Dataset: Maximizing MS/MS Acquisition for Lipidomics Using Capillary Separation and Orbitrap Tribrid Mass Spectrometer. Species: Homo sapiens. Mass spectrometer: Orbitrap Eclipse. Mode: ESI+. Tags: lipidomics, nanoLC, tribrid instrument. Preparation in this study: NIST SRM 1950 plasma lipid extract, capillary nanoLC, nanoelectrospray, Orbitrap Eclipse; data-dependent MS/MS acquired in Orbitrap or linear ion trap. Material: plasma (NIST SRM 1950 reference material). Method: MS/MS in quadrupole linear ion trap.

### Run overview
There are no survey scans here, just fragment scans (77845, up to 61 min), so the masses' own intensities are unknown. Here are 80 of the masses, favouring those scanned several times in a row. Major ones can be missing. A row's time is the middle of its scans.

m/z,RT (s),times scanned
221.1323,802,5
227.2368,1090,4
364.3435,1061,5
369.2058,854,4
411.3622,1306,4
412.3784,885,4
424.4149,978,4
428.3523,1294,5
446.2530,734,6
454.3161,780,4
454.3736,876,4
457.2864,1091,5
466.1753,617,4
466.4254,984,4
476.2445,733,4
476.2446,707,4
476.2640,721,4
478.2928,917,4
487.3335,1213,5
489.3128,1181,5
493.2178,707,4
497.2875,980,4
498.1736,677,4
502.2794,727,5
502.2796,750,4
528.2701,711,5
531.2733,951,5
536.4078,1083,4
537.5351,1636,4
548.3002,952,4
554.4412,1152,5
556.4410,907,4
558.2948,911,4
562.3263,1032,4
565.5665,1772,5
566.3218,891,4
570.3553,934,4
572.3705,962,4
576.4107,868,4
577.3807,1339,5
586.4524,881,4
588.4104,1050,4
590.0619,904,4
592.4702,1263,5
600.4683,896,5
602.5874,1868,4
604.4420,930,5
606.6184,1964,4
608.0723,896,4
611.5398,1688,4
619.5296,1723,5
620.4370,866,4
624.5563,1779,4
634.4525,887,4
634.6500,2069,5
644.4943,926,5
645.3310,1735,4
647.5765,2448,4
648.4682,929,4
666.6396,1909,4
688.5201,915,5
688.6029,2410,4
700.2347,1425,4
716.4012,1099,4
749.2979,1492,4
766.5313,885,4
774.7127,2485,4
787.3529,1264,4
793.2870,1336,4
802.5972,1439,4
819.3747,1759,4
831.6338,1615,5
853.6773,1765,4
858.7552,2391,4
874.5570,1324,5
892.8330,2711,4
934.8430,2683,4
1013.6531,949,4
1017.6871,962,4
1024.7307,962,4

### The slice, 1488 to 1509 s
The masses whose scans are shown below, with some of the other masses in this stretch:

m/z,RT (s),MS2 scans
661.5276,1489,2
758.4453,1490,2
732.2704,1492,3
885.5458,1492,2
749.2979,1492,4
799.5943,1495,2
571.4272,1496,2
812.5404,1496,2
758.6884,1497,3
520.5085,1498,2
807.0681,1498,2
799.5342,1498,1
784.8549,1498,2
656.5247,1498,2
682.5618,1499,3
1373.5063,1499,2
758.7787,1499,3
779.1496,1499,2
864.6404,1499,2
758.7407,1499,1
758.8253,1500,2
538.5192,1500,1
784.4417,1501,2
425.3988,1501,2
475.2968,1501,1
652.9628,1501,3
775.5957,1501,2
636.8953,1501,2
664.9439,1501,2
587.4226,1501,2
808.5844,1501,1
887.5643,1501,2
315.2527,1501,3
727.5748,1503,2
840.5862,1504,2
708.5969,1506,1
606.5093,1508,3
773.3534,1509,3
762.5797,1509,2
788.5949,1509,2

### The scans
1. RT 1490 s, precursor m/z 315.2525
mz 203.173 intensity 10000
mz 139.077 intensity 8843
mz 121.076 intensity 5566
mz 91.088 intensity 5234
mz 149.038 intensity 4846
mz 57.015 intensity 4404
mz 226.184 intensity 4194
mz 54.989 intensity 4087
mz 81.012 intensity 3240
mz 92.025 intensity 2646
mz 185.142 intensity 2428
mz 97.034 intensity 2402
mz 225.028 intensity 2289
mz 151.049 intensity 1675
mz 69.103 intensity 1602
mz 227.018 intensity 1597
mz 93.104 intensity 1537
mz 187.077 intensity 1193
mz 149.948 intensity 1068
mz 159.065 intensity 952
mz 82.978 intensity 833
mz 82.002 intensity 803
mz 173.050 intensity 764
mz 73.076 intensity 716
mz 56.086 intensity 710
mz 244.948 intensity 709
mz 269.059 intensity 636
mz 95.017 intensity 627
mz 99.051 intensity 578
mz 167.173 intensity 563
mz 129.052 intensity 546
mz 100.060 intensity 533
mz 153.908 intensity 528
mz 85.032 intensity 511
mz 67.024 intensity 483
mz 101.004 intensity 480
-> No confident formula. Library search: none.

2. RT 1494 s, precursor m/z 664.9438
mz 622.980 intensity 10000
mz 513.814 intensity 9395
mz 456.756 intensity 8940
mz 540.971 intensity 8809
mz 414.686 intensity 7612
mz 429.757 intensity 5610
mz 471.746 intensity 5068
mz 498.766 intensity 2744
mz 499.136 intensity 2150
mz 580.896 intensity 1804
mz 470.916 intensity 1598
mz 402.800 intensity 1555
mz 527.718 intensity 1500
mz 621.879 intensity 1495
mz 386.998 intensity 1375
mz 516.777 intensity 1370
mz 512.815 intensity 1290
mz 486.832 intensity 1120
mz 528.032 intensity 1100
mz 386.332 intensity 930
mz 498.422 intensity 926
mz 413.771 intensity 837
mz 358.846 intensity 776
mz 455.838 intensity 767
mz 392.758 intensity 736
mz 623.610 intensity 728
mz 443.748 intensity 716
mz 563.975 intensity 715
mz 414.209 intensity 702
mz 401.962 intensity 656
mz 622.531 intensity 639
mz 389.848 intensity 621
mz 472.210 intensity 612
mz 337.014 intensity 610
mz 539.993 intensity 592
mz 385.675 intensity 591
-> Likely inorganic or metal-containing ion. Confidence 0.65.

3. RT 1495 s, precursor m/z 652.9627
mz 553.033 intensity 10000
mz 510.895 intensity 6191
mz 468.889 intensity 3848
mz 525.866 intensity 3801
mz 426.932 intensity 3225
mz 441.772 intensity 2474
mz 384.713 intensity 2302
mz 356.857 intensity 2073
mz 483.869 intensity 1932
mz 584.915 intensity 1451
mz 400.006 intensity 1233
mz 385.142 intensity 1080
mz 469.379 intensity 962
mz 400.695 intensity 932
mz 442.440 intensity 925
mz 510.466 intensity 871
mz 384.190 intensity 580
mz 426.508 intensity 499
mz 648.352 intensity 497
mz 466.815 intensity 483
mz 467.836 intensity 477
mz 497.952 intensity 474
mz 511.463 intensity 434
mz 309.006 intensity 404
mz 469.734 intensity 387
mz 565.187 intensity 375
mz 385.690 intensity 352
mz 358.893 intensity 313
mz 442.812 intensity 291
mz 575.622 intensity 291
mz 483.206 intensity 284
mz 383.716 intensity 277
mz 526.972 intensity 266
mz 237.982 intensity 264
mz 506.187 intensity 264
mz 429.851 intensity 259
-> Likely inorganic or metal-containing ion. Confidence 0.65.

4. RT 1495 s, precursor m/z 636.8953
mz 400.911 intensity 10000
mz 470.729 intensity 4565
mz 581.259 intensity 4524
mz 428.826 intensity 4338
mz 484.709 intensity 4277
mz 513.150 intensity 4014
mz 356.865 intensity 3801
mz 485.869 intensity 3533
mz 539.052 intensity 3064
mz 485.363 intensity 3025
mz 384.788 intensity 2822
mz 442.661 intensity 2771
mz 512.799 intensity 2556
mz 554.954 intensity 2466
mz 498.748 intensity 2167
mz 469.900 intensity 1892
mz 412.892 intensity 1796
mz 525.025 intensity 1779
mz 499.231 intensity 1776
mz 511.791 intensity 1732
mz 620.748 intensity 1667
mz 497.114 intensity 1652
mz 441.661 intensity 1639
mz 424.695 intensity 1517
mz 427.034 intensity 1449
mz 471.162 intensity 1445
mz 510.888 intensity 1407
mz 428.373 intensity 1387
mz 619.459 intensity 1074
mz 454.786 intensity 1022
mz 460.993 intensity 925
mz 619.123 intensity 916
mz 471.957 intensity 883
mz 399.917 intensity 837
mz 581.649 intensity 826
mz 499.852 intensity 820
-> Likely inorganic or metal-containing ion. Confidence 0.65.

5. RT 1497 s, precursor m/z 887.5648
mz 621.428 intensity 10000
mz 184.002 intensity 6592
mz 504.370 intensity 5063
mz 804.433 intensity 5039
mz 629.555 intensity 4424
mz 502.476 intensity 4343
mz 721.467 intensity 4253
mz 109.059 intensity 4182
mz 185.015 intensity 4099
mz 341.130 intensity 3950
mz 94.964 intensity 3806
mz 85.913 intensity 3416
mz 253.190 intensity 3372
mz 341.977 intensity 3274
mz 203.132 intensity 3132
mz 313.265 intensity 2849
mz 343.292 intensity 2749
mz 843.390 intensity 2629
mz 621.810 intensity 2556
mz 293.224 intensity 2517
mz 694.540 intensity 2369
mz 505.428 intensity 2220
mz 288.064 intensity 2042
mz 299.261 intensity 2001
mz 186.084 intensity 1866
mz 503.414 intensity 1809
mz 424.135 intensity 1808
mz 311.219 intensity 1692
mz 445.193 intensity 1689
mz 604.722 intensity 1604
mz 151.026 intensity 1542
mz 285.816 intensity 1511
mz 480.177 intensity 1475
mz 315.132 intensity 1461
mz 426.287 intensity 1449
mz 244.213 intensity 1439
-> Ion formula probably C47H84O13P+. This ion alone may not settle the call.

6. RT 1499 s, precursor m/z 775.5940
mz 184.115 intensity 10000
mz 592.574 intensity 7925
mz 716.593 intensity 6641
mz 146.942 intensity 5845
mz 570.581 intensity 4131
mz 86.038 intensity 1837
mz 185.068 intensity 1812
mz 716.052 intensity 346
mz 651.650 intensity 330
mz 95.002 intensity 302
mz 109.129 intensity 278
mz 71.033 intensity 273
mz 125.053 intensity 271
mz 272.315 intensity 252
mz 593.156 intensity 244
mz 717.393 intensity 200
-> Ion formula probably C42H84N2O8P+. This scan alone may not settle the call.

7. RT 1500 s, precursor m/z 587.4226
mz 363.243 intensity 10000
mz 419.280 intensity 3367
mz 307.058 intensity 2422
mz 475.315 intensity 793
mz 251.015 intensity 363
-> Ion C36H60O4P+, likely [M+H]+ of C36H59O4P; structure open. This scan alone may not settle the call. Confidence 0.91.
Possible structures for C36H59O4P [M+H]+ (probability):
- bis(2,4,6-tritert-butylphenyl) hydrogen phosphate, CC(C)(C)c1cc(C(C)(C)C)c(OP(=O)(O)Oc2c(C(C)(C)C)cc(C(C)(C)C)cc2C(C)(C)C)c(C(C)(C)C)c1 0.10
- bis(2,4-ditert-butylphenyl) octyl phosphate, CCCCCCCCOP(=O)(Oc1ccc(C(C)(C)C)cc1C(C)(C)C)Oc1ccc(C(C)(C)C)cc1C(C)(C)C 0.08
- none of these 0.82

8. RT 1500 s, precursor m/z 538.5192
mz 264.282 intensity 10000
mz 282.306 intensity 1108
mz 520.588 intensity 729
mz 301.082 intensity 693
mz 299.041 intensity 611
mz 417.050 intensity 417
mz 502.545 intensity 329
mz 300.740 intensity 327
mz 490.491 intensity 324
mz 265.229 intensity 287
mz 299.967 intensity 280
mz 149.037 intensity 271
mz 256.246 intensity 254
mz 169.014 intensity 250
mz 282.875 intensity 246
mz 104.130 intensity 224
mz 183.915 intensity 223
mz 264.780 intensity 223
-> Ion formula probably C34H68NO3+.

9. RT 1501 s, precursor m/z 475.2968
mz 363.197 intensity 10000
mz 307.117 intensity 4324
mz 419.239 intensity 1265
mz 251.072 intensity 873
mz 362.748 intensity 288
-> Composition C28H44O4P+; not identified further. This scan alone may not settle the call. Some main peaks are unassigned, so the spectrum may be mixed.

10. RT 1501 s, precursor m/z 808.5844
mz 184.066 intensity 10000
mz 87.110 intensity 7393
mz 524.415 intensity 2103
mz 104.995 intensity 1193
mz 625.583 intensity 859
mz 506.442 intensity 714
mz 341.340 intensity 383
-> Ion formula probably C46H83NO8P+. This ion alone may not settle the call.

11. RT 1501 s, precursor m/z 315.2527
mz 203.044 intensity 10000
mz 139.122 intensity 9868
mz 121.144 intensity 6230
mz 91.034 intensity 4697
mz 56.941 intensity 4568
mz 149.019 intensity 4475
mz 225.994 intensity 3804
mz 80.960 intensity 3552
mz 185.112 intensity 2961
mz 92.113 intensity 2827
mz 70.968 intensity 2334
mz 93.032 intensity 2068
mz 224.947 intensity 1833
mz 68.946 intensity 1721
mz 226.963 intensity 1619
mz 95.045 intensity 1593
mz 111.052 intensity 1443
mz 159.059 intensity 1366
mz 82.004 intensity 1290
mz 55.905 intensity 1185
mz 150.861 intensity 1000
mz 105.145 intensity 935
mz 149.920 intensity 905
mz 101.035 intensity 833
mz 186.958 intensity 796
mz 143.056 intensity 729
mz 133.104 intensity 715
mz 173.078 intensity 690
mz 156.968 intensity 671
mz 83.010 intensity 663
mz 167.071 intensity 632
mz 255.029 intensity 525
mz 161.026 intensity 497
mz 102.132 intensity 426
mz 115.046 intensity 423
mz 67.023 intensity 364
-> Ion formula probably C18H35O4+. This scan alone may not settle the call. Some main peaks are unassigned, so the spectrum may be mixed.

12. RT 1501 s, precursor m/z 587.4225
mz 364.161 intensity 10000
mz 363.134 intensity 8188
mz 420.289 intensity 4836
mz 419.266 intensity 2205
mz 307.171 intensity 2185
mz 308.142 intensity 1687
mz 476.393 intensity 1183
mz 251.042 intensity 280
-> Composition C36H60O4P+; not identified further. This scan alone may not settle the call. Some main peaks are unassigned, so the spectrum may be mixed.

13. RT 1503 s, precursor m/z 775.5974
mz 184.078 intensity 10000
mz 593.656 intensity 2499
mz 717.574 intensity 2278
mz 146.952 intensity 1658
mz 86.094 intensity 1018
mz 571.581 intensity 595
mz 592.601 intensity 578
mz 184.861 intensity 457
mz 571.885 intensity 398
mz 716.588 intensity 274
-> Ion formula probably C42H84N2O8P+. Some main peaks are unassigned, so the spectrum may be mixed.

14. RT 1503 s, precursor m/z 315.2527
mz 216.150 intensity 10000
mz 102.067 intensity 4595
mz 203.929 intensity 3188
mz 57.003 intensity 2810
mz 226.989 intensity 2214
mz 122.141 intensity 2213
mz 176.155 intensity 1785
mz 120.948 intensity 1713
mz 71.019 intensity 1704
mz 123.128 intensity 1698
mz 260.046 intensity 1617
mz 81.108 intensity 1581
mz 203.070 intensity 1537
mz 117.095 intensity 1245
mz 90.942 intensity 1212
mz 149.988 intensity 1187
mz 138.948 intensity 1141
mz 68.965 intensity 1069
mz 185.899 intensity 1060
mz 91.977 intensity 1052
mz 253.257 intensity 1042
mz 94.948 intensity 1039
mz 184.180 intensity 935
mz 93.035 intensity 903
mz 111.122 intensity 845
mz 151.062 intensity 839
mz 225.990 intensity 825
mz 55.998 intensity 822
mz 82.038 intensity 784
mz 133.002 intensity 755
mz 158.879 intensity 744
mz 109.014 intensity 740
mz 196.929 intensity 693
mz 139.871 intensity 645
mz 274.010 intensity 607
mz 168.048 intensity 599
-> Ion formula probably C18H35O4+. Some main peaks are unassigned, so the spectrum may be mixed.

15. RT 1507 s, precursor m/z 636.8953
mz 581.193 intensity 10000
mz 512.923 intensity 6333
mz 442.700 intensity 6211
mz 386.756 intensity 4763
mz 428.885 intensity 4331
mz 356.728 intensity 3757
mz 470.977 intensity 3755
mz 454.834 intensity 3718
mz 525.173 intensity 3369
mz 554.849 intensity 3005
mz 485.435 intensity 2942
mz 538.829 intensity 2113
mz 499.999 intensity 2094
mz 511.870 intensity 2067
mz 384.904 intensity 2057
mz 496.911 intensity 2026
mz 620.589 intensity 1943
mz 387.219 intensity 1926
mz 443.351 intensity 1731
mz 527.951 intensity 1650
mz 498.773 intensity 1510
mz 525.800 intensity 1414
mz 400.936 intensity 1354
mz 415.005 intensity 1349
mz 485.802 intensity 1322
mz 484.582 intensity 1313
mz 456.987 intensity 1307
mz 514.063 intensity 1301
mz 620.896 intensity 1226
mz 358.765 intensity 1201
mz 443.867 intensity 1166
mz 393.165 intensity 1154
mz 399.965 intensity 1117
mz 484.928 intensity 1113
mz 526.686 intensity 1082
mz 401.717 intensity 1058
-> Likely inorganic or metal-containing ion. Confidence 0.65.

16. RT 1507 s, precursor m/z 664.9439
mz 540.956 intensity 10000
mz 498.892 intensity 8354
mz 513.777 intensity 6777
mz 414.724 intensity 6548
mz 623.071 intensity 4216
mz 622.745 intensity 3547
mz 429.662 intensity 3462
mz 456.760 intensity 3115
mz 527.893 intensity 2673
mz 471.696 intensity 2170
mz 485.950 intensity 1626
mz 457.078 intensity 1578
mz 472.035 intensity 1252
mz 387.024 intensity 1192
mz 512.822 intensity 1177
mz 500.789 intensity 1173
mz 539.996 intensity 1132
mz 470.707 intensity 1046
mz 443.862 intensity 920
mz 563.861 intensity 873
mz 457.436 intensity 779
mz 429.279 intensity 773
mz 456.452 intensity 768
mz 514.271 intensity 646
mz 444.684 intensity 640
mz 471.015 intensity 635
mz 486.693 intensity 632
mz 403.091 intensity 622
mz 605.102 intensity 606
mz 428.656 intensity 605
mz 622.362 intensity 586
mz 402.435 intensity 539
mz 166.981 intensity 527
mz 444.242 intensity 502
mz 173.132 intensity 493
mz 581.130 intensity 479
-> Likely inorganic or metal-containing ion. Confidence 0.65.

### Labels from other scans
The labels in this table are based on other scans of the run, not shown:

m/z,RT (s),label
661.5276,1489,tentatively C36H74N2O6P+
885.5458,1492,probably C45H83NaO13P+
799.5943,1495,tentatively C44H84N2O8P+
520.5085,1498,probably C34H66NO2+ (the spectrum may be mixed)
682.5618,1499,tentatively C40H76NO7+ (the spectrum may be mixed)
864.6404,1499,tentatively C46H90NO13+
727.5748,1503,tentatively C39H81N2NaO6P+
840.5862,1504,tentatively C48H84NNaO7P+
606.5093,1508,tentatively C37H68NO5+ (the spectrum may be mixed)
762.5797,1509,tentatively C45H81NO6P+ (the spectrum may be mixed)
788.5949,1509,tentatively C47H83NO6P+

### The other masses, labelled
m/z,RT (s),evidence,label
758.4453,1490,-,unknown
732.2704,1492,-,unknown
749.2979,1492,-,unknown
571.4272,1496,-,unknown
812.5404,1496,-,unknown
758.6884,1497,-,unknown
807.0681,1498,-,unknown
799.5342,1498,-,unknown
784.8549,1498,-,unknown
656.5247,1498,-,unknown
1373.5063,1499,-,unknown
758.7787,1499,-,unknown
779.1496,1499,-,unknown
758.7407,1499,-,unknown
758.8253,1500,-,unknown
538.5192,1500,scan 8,tentatively C34H68NO3+
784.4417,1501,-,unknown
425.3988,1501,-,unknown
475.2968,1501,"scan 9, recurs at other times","probably C28H44O4P+ (the spectrum may be mixed) (perhaps background, or a peak's tail)"
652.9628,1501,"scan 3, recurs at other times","probably an inorganic or metal-containing ion (perhaps background, or a peak's tail)"
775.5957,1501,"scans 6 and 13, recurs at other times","tentatively C42H84N2O8P+ (perhaps background, or a peak's tail)"
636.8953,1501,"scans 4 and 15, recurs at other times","probably an inorganic or metal-containing ion (perhaps background, or a peak's tail)"
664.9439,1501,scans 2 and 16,probably an inorganic or metal-containing ion
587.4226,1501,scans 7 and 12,probably C36H59O4P [M+H]+
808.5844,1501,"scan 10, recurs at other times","tentatively C46H83NO8P+ (perhaps background, or a peak's tail)"
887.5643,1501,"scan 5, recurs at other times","tentatively C47H84O13P+ (perhaps background, or a peak's tail)"
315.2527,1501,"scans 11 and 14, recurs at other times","tentatively C18H35O4+ (the spectrum may be mixed) (perhaps background, or a peak's tail)"
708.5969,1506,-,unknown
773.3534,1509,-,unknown